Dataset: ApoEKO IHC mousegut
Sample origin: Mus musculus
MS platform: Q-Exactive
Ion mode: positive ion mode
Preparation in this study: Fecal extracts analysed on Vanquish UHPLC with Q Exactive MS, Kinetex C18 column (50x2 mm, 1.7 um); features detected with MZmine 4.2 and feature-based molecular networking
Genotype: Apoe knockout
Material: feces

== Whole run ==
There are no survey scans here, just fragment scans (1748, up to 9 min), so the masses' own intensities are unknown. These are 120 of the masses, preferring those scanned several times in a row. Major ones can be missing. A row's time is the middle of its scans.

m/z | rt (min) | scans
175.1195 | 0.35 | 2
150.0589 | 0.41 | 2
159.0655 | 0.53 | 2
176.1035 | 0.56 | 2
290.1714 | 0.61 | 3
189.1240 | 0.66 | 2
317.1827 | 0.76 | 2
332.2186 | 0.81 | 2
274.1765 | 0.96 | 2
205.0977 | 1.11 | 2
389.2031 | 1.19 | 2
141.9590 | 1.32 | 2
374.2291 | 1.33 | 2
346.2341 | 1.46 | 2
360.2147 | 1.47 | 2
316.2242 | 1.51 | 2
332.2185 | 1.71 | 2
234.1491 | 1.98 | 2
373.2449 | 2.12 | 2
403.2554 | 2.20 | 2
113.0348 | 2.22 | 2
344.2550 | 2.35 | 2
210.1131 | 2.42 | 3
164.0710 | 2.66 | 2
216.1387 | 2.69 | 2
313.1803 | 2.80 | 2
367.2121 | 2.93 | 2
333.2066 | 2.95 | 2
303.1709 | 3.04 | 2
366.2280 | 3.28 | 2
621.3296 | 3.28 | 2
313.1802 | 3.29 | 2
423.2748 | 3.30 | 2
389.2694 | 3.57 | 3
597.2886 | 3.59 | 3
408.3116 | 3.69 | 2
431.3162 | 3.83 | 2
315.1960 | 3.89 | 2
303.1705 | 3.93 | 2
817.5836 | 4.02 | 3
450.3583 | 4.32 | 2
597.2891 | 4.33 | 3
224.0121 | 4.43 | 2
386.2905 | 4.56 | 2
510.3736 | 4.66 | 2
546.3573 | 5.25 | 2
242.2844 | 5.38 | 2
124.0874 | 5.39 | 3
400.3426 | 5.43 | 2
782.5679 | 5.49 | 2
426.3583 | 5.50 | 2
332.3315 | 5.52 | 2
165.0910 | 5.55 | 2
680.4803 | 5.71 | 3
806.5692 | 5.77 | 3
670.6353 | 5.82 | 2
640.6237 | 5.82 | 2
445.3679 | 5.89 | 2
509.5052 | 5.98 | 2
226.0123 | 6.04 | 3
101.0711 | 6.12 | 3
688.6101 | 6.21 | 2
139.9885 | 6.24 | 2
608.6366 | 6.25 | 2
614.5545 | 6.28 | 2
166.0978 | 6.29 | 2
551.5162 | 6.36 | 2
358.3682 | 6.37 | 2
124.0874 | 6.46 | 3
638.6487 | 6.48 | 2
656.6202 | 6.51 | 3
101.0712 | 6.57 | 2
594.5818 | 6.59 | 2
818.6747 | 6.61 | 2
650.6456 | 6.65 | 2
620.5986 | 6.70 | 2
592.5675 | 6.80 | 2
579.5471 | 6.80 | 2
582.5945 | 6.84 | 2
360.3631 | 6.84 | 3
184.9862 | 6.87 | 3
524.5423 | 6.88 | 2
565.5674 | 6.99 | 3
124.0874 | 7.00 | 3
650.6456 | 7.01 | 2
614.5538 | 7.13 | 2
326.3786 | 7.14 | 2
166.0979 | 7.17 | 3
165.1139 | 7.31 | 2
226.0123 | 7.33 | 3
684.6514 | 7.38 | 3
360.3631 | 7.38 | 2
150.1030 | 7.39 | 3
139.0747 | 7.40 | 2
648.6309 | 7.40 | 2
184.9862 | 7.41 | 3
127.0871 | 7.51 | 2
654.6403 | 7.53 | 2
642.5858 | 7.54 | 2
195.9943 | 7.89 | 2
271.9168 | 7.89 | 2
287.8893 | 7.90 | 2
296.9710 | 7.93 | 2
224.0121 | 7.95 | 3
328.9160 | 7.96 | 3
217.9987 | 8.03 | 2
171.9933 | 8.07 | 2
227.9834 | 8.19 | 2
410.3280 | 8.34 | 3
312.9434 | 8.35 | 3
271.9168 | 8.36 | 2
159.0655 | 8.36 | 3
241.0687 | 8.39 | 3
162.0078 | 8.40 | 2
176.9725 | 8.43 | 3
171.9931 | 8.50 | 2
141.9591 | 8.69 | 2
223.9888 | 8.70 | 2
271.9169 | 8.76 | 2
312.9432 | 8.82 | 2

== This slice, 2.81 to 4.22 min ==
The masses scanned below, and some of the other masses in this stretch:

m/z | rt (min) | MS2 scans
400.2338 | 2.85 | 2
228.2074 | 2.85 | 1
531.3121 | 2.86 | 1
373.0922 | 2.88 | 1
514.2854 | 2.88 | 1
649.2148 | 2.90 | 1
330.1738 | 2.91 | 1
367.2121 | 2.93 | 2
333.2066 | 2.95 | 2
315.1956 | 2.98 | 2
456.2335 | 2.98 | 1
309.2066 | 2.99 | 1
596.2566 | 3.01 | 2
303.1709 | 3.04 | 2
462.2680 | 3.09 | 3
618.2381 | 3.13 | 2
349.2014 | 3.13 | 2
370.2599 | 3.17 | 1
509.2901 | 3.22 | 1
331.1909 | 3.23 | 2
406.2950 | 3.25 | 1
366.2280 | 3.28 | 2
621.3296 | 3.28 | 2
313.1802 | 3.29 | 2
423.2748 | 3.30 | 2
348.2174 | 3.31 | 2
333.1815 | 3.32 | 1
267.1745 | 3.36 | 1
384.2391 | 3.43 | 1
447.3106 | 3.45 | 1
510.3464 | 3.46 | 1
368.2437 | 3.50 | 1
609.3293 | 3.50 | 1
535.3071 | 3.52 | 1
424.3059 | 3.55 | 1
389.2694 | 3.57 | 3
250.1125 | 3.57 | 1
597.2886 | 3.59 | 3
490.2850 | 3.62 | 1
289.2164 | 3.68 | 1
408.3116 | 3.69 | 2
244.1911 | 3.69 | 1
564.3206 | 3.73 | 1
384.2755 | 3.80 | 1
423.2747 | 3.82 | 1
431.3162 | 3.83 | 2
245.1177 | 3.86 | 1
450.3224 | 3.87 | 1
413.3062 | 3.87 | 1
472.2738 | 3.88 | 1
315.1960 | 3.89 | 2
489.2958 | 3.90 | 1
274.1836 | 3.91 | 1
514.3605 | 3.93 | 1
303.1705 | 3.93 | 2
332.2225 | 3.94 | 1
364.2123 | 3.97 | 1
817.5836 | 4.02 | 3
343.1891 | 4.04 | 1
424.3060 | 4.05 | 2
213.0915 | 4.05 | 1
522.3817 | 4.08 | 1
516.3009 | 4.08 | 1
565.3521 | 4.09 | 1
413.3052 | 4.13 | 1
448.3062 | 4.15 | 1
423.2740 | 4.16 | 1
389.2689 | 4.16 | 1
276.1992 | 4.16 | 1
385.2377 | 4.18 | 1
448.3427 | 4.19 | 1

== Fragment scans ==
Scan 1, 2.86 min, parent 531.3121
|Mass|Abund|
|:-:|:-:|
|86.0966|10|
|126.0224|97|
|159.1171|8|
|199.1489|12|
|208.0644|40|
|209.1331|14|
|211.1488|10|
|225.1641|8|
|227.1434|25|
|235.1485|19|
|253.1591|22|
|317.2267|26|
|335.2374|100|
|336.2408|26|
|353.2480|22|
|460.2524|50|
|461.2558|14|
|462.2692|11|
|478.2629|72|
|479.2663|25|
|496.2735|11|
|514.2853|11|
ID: Likely formula C26H43NO7S ([M+NH4]+, ion C26H47N2O7S+). Confidence 0.95. Class: Steroids and steroid derivatives.
Peak assignments: 514.2853 C26H44NO7S+; 496.2735 C26H42NO6S+; 478.2629 C26H40NO5S+; 460.2524 C26H38NO4S+; 227.1434 C16H19O+; 225.1641 C17H21+; 211.1488 C16H19+; 208.0644 C7H14NO4S+; 199.1489 C15H19+; 159.1171 C12H15+; 126.0224 C2H8NO3S+; 86.0966 C5H12N+
Candidates for C26H43NO7S [M+NH4]+, with the chance of each: 7-oxo-taurodeoxycholate, CC(CCC(=O)NCCS(=O)(=O)O)C1CCC2C3C(=O)CC4CC(O)CCC4(C)C3CC(O)C12C, p=0.44; something else, p=0.56

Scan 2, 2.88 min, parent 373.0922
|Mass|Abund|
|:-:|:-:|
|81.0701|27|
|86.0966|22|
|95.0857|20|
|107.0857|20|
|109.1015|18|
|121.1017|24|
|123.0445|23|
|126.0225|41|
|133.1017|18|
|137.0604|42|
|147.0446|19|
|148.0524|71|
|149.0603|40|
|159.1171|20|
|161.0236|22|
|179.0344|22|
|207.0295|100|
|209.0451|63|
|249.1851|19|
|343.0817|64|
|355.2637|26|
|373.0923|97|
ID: Level 4: C19H16O8 | [M+H]+.
Peak assignments: 373.0923 C19H17O8+ precursor; 343.0817 C18H15O7+; 209.0451 C10H9O5+; 207.0295 C10H7O5+; 179.0344 C9H7O4+; 161.0236 C9H5O3+; 149.0603 C9H9O2+; 148.0524 C9H8O2+•; 147.0446 C9H7O2+; 137.0604 C8H9O2+; 123.0445 C7H7O2+; 107.0857 C8H11+; 95.0857 C7H11+; 81.0701 C6H9+

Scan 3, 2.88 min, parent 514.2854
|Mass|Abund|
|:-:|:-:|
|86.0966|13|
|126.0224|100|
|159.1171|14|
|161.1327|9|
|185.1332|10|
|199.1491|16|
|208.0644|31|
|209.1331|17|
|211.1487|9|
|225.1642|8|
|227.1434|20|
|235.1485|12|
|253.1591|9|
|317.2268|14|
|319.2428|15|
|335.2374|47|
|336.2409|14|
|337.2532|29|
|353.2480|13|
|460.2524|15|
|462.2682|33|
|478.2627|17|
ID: Elutes with scan 1, and the two masses fit one molecule, C26H43NO7S, as [M+NH4]+ there and [M+H]+ here. So this ion is probably C26H44NO7S+.
Peak assignments: 478.2627 C26H40NO5S+; 460.2524 C26H38NO4S+; 353.2480 C24H33O2+; 337.2532 C24H33O+; 335.2374 C24H31O+; 319.2428 C24H31+; 317.2268 C24H29+; 253.1591 C18H21O+; 235.1485 C18H19+; 227.1434 C16H19O+; 225.1642 C17H21+; 211.1487 C16H19+; 209.1331 C16H17+; 208.0644 C7H14NO4S+; 199.1491 C15H19+; 185.1332 C14H17+; 161.1327 C12H17+; 159.1171 C12H15+; 126.0224 C2H8NO3S+; 86.0966 C5H12N+
Candidates for C26H43NO7S [M+H]+, with the chance of each: 7-oxo-taurodeoxycholate, CC(CCC(=O)NCCS(=O)(=O)O)C1CCC2C3C(=O)CC4CC(O)CCC4(C)C3CC(O)C12C, p=0.11; CC(CCC(=O)NCCS(=O)(=O)O)C1CCC2C3C(=O)C(O)C4CC(O)CCC4(C)C3CCC12C (in silico), p=0.06; something else, p=0.83

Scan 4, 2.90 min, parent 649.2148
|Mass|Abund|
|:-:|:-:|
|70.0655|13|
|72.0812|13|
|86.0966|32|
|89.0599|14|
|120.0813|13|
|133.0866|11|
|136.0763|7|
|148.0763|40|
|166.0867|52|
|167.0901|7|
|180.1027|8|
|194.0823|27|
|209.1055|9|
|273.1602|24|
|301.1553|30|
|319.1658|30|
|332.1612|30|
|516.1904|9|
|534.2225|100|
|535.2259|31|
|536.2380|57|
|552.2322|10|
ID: Fragments with one fitting formula: 136.0763 C8H10NO+, 133.0866 C6H13O3+, 120.0813 C8H10N+, 89.0599 C4H9O2+, 86.0966 C5H12N+, 72.0812 C4H10N+, 70.0655 C4H8N+. Often a marker: 86.0966 (leucine or isoleucine immonium); isomers are possible.

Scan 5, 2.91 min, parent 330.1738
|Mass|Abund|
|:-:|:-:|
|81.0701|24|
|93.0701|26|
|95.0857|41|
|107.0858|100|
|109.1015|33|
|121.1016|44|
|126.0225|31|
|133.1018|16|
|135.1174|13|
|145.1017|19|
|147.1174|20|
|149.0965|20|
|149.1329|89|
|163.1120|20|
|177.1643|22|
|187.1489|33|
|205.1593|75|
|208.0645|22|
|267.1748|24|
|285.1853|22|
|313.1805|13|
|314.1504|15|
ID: Formula candidates: C16H28NO4S+ 0.76. Top candidate: [M+H]+ of C16H27NO4S. If C16H28NO4S+: assigned product ions: 208.0645 C7H14NO4S+, 205.1593 C14H21O+, 187.1489 C14H19+, 177.1643 C13H21+, 163.1120 C11H15O+, 149.1329 C11H17+, 149.0965 C10H13O+, 147.1174 C11H15+, 145.1017 C11H13+, 135.1174 C10H15+, 133.1018 C10H13+, 126.0225 C2H8NO3S+, 121.1016 C9H13+, 109.1015 C8H13+, 107.0858 C8H11+, 95.0857 C7H11+, 93.0701 C7H9+, 81.0701 C6H9+. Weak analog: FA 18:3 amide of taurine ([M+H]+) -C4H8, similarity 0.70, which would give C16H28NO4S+.

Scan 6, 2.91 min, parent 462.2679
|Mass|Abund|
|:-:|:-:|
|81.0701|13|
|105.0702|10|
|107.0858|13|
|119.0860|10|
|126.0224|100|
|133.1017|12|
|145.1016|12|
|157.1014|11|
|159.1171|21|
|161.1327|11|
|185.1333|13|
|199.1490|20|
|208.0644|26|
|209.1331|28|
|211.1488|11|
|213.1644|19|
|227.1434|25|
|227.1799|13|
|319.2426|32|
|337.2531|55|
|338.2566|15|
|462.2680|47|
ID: Best ion formula, uncertain: C26H40NO4S+. Confidence 0.64.
Peak assignments: 462.2680 C26H40NO4S+ precursor; 337.2531 C24H33O+; 319.2426 C24H31+; 227.1799 C17H23+; 227.1434 C16H19O+; 213.1644 C16H21+; 211.1488 C16H19+; 209.1331 C16H17+; 208.0644 C7H14NO4S+; 199.1490 C15H19+; 185.1333 C14H17+; 161.1327 C12H17+; 159.1171 C12H15+; 157.1014 C12H13+; 145.1016 C11H13+; 133.1017 C10H13+; 126.0224 C2H8NO3S+; 119.0860 C9H11+; 107.0858 C8H11+; 105.0702 C8H9+; 81.0701 C6H9+

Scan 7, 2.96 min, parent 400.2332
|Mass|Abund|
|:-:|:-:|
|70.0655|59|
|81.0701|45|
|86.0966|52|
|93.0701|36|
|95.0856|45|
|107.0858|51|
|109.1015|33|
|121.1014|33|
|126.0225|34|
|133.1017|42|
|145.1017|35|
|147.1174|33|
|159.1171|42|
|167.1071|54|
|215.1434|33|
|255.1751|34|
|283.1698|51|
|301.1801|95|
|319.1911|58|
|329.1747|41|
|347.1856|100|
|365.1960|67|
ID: Composition C20H34NO7+; not identified further. Confidence 1.00.
Peak assignments: 365.1960 C20H29O6+; 347.1856 C20H27O5+; 329.1747 C20H25O4+; 319.1911 C19H27O4+; 301.1801 C19H25O3+; 283.1698 C19H23O2+; 255.1751 C18H23O+; 215.1434 C15H19O+; 167.1071 C10H15O2+; 159.1171 C12H15+; 147.1174 C11H15+; 145.1017 C11H13+; 133.1017 C10H13+; 121.1014 C9H13+; 109.1015 C8H13+; 107.0858 C8H11+; 95.0856 C7H11+; 93.0701 C7H9+; 81.0701 C6H9+

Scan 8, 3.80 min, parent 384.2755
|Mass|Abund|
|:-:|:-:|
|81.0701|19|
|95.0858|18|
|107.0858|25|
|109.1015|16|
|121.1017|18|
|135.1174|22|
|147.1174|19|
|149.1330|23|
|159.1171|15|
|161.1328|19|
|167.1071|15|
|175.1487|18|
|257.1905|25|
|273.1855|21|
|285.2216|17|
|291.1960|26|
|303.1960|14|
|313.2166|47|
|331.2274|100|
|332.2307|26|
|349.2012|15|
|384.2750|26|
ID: Likely formula C21H34O5 ([M+NH4]+, ion C21H38NO5+). Confidence 0.92.
Peak assignments: 384.2750 C21H38NO5+ precursor; 331.2274 C21H31O3+; 313.2166 C21H29O2+; 303.1960 C19H27O3+; 291.1960 C18H27O3+; 285.2216 C20H29O+; 273.1855 C18H25O2+; 257.1905 C18H25O+; 175.1487 C13H19+; 167.1071 C10H15O2+; 161.1328 C12H17+; 159.1171 C12H15+; 149.1330 C11H17+; 147.1174 C11H15+; 135.1174 C10H15+; 121.1017 C9H13+; 109.1015 C8H13+; 107.0858 C8H11+; 95.0858 C7H11+; 81.0701 C6H9+

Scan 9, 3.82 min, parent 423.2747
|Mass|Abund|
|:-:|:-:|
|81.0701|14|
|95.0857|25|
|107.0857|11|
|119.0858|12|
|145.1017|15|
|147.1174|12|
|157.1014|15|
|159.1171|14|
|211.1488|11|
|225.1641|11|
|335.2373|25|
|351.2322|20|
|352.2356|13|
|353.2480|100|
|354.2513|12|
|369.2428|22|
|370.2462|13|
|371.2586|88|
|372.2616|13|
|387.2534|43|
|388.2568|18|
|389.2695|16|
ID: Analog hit: 3alpha,6beta,7beta,12alpha-Tetrahydroxy-5beta-cholan-24-oic Acid | CC(CCC(=O)O)C1CCC2C3C(O)C(O)C4CC(O)CCC4(C)C3CC(O)C12C | [M+H-2H2O]+ | delta +34.0055 | +H2O2. That gives C24H39O6+. The formula is firmer than the structure.
Peak assignments: 387.2534 C24H35O4+; 369.2428 C24H33O3+; 351.2322 C24H31O2+; 225.1641 C17H21+; 211.1488 C16H19+; 159.1171 C12H15+; 157.1014 C12H13+; 147.1174 C11H15+; 145.1017 C11H13+; 119.0858 C9H11+; 107.0857 C8H11+; 95.0857 C7H11+

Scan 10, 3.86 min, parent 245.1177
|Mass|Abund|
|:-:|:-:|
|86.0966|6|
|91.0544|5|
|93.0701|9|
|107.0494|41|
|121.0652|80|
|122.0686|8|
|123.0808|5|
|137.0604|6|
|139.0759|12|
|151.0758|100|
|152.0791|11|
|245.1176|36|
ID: Composition C15H17O3+; not identified further. Confidence 1.00. Class: Stilbenes.
Peak assignments: 245.1176 C15H17O3+ precursor; 151.0758 C9H11O2+; 139.0759 C8H11O2+; 137.0604 C8H9O2+; 123.0808 C8H11O+; 121.0652 C8H9O+; 107.0494 C7H7O+; 93.0701 C7H9+; 91.0544 C7H7+

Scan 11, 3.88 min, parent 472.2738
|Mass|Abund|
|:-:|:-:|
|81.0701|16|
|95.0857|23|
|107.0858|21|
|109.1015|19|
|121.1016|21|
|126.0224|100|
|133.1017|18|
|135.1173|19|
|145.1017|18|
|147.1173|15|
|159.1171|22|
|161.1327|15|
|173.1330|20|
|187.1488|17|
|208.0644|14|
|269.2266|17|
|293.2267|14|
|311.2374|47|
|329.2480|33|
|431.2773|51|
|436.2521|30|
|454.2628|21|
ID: Composition C24H42NO6S+; not identified further. Confidence 0.97.
Peak assignments: 454.2628 C24H40NO5S+; 436.2521 C24H38NO4S+; 329.2480 C22H33O2+; 311.2374 C22H31O+; 293.2267 C22H29+; 269.2266 C20H29+; 208.0644 C7H14NO4S+; 187.1488 C14H19+; 173.1330 C13H17+; 161.1327 C12H17+; 159.1171 C12H15+; 147.1173 C11H15+; 145.1017 C11H13+; 135.1173 C10H15+; 133.1017 C10H13+; 126.0224 C2H8NO3S+; 121.1016 C9H13+; 109.1015 C8H13+; 107.0858 C8H11+; 95.0857 C7H11+; 81.0701 C6H9+

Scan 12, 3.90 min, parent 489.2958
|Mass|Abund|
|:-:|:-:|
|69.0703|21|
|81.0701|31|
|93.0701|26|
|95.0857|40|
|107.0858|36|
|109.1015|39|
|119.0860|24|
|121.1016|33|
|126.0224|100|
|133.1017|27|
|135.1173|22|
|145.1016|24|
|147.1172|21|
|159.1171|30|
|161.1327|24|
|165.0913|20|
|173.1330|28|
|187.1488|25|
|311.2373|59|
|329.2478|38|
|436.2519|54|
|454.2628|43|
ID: Fragments with one fitting formula: 173.1330 C13H17+, 161.1327 C12H17+, 159.1171 C12H15+, 147.1172 C11H15+, 145.1016 C11H13+, 135.1173 C10H15+, 133.1017 C10H13+, 121.1016 C9H13+, 119.0860 C9H11+, 109.1015 C8H13+, 107.0858 C8H11+, 95.0857 C7H11+, 93.0701 C7H9+, 81.0701 C6H9+, 69.0703 C5H9+.

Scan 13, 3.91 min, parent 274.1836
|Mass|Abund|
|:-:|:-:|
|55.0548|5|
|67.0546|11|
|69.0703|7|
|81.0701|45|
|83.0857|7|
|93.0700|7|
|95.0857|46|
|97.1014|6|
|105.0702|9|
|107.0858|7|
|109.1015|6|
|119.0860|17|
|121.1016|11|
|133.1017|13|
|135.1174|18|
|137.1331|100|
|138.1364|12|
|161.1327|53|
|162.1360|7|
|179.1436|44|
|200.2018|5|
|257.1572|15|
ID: Best ion formula, uncertain: C14H28NO2S+. Confidence 0.71.
Peak assignments: 257.1572 C14H25O2S+; 200.2018 C12H26NO+; 179.1436 C12H19O+; 161.1327 C12H17+; 137.1331 C10H17+; 135.1174 C10H15+; 133.1017 C10H13+; 121.1016 C9H13+; 119.0860 C9H11+; 109.1015 C8H13+; 107.0858 C8H11+; 105.0702 C8H9+; 97.1014 C7H13+; 95.0857 C7H11+; 93.0700 C7H9+; 83.0857 C6H11+; 81.0701 C6H9+; 69.0703 C5H9+; 67.0546 C5H7+; 55.0548 C4H7+

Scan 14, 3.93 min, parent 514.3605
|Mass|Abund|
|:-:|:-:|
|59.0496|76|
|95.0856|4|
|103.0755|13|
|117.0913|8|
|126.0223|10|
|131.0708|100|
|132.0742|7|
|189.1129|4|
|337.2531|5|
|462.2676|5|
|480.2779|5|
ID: Likely formula C24H48O10 ([M+NH4]+, ion C24H52NO10+). Confidence 0.93.
Peak assignments: 189.1129 C9H17O4+; 131.0708 C6H11O3+; 117.0913 C6H13O2+; 103.0755 C5H11O2+; 95.0856 C7H11+; 59.0496 C3H7O+
Candidates for C24H48O10 [M+NH4]+, with the chance of each: CC(O)COC(C)COC(C)COC(C)COC(C)COC(C)COC(C)COC(C)C(=O)O (in silico), p=0.16; CC(O)COC(C)COC(C)COC(C)C(=O)OC(C)COC(C)COC(C)COC(C)CO, p=0.08; CC(O)COC(C)COC(C)COC(C)COC(C)COC(C)COC(C)COCCC(=O)O, p=0.04; something else, p=0.72

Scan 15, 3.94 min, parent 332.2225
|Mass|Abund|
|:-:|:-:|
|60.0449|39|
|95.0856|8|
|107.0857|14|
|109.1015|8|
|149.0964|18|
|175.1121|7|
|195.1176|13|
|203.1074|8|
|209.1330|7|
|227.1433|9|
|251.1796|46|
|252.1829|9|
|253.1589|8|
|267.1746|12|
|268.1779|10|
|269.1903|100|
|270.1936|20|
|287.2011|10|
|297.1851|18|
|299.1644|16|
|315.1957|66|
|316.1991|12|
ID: Composition C20H30NO3+; not identified further. Confidence 1.00.
Peak assignments: 315.1957 C20H27O3+; 297.1851 C20H25O2+; 287.2011 C19H27O2+; 269.1903 C19H25O+; 267.1746 C19H23O+; 253.1589 C18H21O+; 251.1796 C19H23+; 227.1433 C16H19O+; 203.1074 C13H15O2+; 175.1121 C12H15O+; 149.0964 C10H13O+; 109.1015 C8H13+; 107.0857 C8H11+; 95.0856 C7H11+

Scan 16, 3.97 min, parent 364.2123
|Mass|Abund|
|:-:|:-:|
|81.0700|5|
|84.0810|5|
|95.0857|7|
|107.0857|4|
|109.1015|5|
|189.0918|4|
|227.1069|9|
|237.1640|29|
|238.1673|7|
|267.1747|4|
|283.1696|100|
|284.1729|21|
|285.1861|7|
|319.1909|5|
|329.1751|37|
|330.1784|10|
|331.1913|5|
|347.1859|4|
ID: Composition C20H30NO5+; not identified further. Confidence 0.99.
Peak assignments: 347.1859 C20H27O5+; 329.1751 C20H25O4+; 319.1909 C19H27O4+; 285.1861 C19H25O2+; 283.1696 C19H23O2+; 267.1747 C19H23O+; 237.1640 C18H21+; 189.0918 C12H13O2+; 109.1015 C8H13+; 107.0857 C8H11+; 95.0857 C7H11+; 81.0700 C6H9+

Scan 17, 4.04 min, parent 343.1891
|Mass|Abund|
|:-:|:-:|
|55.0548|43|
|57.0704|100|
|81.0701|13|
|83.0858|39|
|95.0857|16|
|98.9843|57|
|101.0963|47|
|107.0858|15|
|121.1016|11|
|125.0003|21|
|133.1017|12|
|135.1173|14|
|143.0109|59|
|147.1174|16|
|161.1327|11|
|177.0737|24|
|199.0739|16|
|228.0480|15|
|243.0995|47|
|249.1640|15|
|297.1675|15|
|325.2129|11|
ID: [M+H]+ of C14H31O7P; a weak lead is bis(2-butoxyethyl) 2-hydroxyethyl phosphate, CCCCOCCOP(=O)(OCCO)OCCOCCCC or something close to it. Confidence 0.52.
Peak assignments: 243.0995 C8H20O6P+; 199.0739 C6H16O5P+; 161.1327 C12H17+; 147.1174 C11H15+; 143.0109 C2H8O5P+; 135.1173 C10H15+; 133.1017 C10H13+; 125.0003 C2H6O4P+; 121.1016 C9H13+; 107.0858 C8H11+; 101.0963 C6H13O+; 98.9843 H4O4P+; 95.0857 C7H11+; 83.0858 C6H11+; 81.0701 C6H9+; 57.0704 C4H9+; 55.0548 C4H7+
Candidates for C14H31O7P [M+H]+, with the chance of each: bis(2-butoxyethyl) 2-hydroxyethyl phosphate, CCCCOCCOP(=O)(OCCO)OCCOCCCC, p=0.41; CCCCOCCOCCOP(=O)(O)OCCOCCCC (in silico), p=0.06; something else, p=0.53

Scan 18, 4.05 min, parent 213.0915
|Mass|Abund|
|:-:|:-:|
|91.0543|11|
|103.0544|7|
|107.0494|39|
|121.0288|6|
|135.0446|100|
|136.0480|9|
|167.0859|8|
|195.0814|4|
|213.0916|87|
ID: Composition C14H13O2+; not identified further. Confidence 1.00.
Peak assignments: 213.0916 C14H13O2+ precursor; 195.0814 C14H11O+; 167.0859 C13H11+; 135.0446 C8H7O2+; 121.0288 C7H5O2+; 107.0494 C7H7O+; 103.0544 C8H7+; 91.0543 C7H7+

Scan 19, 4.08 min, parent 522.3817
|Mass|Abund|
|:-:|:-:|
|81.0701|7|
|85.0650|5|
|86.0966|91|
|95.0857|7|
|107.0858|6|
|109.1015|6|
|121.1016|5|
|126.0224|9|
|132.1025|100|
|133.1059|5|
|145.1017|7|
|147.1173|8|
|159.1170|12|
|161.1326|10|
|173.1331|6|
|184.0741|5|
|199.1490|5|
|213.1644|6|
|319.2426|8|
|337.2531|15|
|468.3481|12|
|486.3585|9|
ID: Likely formula C30H51NO6 ([M+H]+, ion C30H52NO6+). Confidence 0.96.
Peak assignments: 486.3585 C30H48NO4+; 468.3481 C30H46NO3+; 213.1644 C16H21+; 199.1490 C15H19+; 173.1331 C13H17+; 161.1326 C12H17+; 159.1170 C12H15+; 147.1173 C11H15+; 145.1017 C11H13+; 132.1025 C6H14NO2+; 121.1016 C9H13+; 109.1015 C8H13+; 107.0858 C8H11+; 95.0857 C7H11+; 86.0966 C5H12N+; 85.0650 C5H9O+; 81.0701 C6H9+
Candidates for C30H51NO6 [M+H]+, with the chance of each: CC(C)CC(NC(=O)CCC(C)C1CCC2C3C(O)C(O)C4CC(O)CCC4(C)C3CCC12C)C(=O)O (in silico), p=0.20; Ile/Leu-gMCA, CCC(C)C(NC(=O)CCC(C)C1CCC2C3C(O)C(O)C4CC(O)CCC4(C)C3CCC12C)C(=O)O (in silico), p=0.03; something else, p=0.77

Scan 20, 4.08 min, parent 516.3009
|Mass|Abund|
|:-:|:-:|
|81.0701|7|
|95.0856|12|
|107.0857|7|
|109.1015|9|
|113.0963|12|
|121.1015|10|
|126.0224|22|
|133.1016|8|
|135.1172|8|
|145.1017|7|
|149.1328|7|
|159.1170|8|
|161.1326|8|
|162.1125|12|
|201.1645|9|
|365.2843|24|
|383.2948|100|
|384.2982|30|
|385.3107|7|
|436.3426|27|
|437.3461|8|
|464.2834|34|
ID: Fragments with one fitting formula: 161.1326 C12H17+, 159.1170 C12H15+, 149.1328 C11H17+, 145.1017 C11H13+, 135.1172 C10H15+, 133.1016 C10H13+, 121.1015 C9H13+, 113.0963 C7H13O+, 109.1015 C8H13+, 107.0857 C8H11+, 95.0856 C7H11+, 81.0701 C6H9+.

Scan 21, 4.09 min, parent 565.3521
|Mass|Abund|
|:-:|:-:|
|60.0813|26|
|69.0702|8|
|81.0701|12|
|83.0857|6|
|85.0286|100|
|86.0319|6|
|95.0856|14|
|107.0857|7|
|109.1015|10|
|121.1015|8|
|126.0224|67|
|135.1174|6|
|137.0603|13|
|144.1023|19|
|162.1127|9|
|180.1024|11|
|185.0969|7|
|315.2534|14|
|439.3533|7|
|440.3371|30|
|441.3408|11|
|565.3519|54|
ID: Likely formula C27H52N2O8S ([M+H]+, ion C27H53N2O8S+). Confidence 0.94.
Peak assignments: 565.3519 C27H53N2O8S+ precursor; 440.3371 C25H46NO5+; 439.3533 C25H47N2O4+; 315.2534 C18H35O4+; 185.0969 C13H13O+; 180.1024 C10H14NO2+; 162.1127 C7H16NO3+; 144.1023 C7H14NO2+; 137.0603 C8H9O2+; 135.1174 C10H15+; 126.0224 C2H8NO3S+; 121.1015 C9H13+; 109.1015 C8H13+; 107.0857 C8H11+; 95.0856 C7H11+; 85.0286 C4H5O2+; 83.0857 C6H11+; 81.0701 C6H9+; 69.0702 C5H9+; 60.0813 C3H10N+
Candidates for C27H52N2O8S [M+H]+, with the chance of each: C[N+](C)(C)CC(CC(=O)[O-])OC(=O)CCCCCCCCCCCCCCCCC(=O)NCCS(=O)(=O)O (in silico), p=0.22; something else, p=0.78

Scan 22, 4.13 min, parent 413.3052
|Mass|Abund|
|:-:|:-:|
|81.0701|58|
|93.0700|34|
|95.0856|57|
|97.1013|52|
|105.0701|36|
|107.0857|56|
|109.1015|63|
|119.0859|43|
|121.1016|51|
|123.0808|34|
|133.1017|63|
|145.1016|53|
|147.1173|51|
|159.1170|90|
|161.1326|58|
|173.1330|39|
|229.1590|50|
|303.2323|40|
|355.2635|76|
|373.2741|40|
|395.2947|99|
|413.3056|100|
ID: Composition C27H41O3+; not identified further. Confidence 1.00. Class: Steroids and steroid derivatives.
Peak assignments: 413.3056 C27H41O3+ precursor; 395.2947 C27H39O2+; 373.2741 C24H37O3+; 355.2635 C24H35O2+; 303.2323 C20H31O2+; 229.1590 C16H21O+; 173.1330 C13H17+; 161.1326 C12H17+; 159.1170 C12H15+; 147.1173 C11H15+; 145.1016 C11H13+; 133.1017 C10H13+; 123.0808 C8H11O+; 121.1016 C9H13+; 119.0859 C9H11+; 109.1015 C8H13+; 107.0857 C8H11+; 105.0701 C8H9+; 97.1013 C7H13+; 95.0856 C7H11+; 93.0700 C7H9+; 81.0701 C6H9+

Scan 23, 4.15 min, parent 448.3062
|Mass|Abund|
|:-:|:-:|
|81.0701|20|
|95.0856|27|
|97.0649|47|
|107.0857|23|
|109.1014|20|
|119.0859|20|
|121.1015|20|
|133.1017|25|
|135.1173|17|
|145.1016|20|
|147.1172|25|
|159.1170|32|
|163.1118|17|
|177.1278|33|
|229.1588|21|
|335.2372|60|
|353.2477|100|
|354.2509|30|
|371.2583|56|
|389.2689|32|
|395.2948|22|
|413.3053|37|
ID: Likely formula C26H38O5 ([M+NH4]+, ion C26H42NO5+). Confidence 0.98.
Peak assignments: 389.2689 C24H37O4+; 371.2583 C24H35O3+; 353.2477 C24H33O2+; 335.2372 C24H31O+; 229.1588 C16H21O+; 177.1278 C12H17O+; 163.1118 C11H15O+; 159.1170 C12H15+; 147.1172 C11H15+; 145.1016 C11H13+; 135.1173 C10H15+; 133.1017 C10H13+; 121.1015 C9H13+; 119.0859 C9H11+; 109.1014 C8H13+; 107.0857 C8H11+; 97.0649 C6H9O+; 95.0856 C7H11+; 81.0701 C6H9+

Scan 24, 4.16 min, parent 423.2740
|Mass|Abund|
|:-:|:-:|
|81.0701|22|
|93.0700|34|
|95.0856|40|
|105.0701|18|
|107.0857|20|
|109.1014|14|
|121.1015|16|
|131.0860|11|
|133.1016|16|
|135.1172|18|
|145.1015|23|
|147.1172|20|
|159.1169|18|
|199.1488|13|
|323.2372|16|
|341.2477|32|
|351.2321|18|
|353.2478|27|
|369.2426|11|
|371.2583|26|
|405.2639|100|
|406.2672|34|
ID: Level 3: related to the [M+H]+ ion of a known compound, CC(CCC(=O)O)C1CCC2C3C(=O)C(O)C4CC(O)CCC4(C)C3CCC12C, with +O (+15.9949 Da). Likely C24H38O6, observed as [M+H]+. The formula is firmer than the structure.
Peak assignments: 405.2639 C24H37O5+; 369.2426 C24H33O3+; 351.2321 C24H31O2+; 341.2477 C23H33O2+; 323.2372 C23H31O+; 199.1488 C15H19+; 159.1169 C12H15+; 147.1172 C11H15+; 145.1015 C11H13+; 135.1172 C10H15+; 133.1016 C10H13+; 131.0860 C10H11+; 121.1015 C9H13+; 109.1014 C8H13+; 107.0857 C8H11+; 105.0701 C8H9+; 95.0856 C7H11+; 93.0700 C7H9+; 81.0701 C6H9+

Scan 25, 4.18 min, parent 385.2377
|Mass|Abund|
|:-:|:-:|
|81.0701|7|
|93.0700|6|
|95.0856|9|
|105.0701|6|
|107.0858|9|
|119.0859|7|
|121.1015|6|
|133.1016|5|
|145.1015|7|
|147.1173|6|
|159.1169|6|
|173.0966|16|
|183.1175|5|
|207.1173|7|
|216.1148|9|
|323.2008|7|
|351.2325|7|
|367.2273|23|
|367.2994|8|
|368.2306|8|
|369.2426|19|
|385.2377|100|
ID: Composition C24H33O4+; not identified further. Confidence 0.97.
Peak assignments: 385.2377 C24H33O4+ precursor; 367.2273 C24H31O3+; 323.2008 C22H27O2+; 216.1148 C14H16O2+•; 207.1173 C16H15+; 183.1175 C14H15+; 173.0966 C12H13O+; 159.1169 C12H15+; 147.1173 C11H15+; 145.1015 C11H13+; 133.1016 C10H13+; 121.1015 C9H13+; 119.0859 C9H11+; 107.0858 C8H11+; 105.0701 C8H9+; 95.0856 C7H11+; 93.0700 C7H9+; 81.0701 C6H9+

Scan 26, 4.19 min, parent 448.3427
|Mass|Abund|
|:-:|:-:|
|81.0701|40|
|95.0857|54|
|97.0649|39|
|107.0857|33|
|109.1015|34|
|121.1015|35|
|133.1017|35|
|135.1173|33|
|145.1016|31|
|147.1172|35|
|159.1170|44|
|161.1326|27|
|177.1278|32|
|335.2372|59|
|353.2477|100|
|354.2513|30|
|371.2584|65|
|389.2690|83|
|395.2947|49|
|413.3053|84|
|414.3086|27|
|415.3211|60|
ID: Best ion formula, uncertain: C27H46NO4+. Confidence 0.69.
Peak assignments: 413.3053 C27H41O3+; 395.2947 C27H39O2+; 389.2690 C24H37O4+; 371.2584 C24H35O3+; 353.2477 C24H33O2+; 335.2372 C24H31O+; 177.1278 C12H17O+; 161.1326 C12H17+; 159.1170 C12H15+; 147.1172 C11H15+; 145.1016 C11H13+; 135.1173 C10H15+; 133.1017 C10H13+; 121.1015 C9H13+; 109.1015 C8H13+; 107.0857 C8H11+; 97.0649 C6H9O+; 95.0857 C7H11+; 81.0701 C6H9+

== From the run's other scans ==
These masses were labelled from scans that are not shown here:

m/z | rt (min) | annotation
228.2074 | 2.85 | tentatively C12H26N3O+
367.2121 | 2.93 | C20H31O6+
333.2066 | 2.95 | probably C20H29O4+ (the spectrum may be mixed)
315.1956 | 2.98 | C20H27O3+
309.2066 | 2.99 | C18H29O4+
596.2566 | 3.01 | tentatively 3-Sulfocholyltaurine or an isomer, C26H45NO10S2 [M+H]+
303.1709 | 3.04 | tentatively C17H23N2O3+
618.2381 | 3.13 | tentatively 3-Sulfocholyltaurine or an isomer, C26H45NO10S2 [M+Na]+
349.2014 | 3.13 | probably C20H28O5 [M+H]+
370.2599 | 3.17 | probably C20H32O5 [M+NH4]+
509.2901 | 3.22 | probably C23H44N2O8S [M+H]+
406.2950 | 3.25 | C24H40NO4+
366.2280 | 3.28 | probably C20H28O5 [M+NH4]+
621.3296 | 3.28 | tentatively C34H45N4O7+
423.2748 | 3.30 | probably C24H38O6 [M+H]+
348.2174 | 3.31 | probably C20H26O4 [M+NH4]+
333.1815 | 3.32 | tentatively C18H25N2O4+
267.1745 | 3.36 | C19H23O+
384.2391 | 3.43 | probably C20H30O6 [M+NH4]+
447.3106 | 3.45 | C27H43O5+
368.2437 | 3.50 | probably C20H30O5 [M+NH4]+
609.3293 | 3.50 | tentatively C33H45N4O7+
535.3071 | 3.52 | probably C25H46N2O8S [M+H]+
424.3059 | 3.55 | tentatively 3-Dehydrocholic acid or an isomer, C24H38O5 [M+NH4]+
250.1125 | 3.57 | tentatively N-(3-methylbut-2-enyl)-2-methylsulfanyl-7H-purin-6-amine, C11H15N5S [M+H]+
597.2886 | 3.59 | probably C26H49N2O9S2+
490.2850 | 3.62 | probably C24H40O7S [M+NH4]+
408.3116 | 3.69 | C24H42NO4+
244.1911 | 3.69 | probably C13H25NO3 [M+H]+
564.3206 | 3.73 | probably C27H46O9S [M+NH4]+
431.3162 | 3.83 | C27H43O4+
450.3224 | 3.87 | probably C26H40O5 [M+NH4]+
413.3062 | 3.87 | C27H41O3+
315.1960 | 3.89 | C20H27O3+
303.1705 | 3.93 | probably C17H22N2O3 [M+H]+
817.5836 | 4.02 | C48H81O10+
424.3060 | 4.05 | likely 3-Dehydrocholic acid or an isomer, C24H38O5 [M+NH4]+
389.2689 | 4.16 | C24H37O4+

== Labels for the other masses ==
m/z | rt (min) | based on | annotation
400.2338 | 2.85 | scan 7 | C20H34NO7+
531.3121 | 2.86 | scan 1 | probably C26H43NO7S [M+NH4]+
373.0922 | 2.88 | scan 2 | probably C19H16O8 [M+H]+
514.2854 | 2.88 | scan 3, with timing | probably [M+H]+ of the molecule that gives 531.3121 (C26H43NO7S)
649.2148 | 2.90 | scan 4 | unknown
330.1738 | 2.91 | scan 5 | unknown
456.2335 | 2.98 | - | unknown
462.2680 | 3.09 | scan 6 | tentatively C26H40NO4S+
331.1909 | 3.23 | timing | probably [M+H-H2O]+ of the molecule that gives 366.2280 (C20H28O5)
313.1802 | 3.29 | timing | probably [M+H-2H2O]+ of the molecule that gives 366.2280 (C20H28O5)
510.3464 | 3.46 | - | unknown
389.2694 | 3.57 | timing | probably [M+H-H2O]+ of the molecule that gives 424.3059 (tentatively 3-Dehydrocholic acid or an isomer)
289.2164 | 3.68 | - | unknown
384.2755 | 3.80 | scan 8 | probably C21H34O5 [M+NH4]+
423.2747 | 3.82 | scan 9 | C24H39O6+
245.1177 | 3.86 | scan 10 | C15H17O3+
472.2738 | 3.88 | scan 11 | C24H42NO6S+
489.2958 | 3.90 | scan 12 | unknown
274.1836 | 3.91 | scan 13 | tentatively C14H28NO2S+
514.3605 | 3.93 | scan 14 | probably C24H48O10 [M+NH4]+
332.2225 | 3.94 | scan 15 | C20H30NO3+
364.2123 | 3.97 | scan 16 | C20H30NO5+
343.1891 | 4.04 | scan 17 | tentatively bis(2-butoxyethyl) 2-hydroxyethyl phosphate or an isomer, C14H31O7P [M+H]+, usually a lab contaminant
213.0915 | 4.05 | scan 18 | C14H13O2+
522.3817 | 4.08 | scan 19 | probably C30H51NO6 [M+H]+
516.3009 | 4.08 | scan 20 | unknown
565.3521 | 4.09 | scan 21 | probably C27H52N2O8S [M+H]+
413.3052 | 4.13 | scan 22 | C27H41O3+
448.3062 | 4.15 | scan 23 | probably C26H38O5 [M+NH4]+
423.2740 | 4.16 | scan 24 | probably C24H38O6 [M+H]+
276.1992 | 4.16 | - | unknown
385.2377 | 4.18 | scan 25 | C24H33O4+
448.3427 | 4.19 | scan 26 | tentatively C27H46NO4+

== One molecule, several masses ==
- At 2.86 min, 2 masses probably come from one molecule, C26H43NO7S: 531.3121 [M+NH4]+ and 514.2854 [M+H]+.
- At 3.28 min, 3 masses probably come from one molecule, C20H28O5: 366.2280 [M+NH4]+, 331.1909 [M+H-H2O]+ and 313.1802 [M+H-2H2O]+.
- At 3.55 min, 2 masses probably come from one molecule, tentatively 3-Dehydrocholic acid or an isomer (C24H38O5): 424.3059 [M+NH4]+ and 389.2694 [M+H-H2O]+.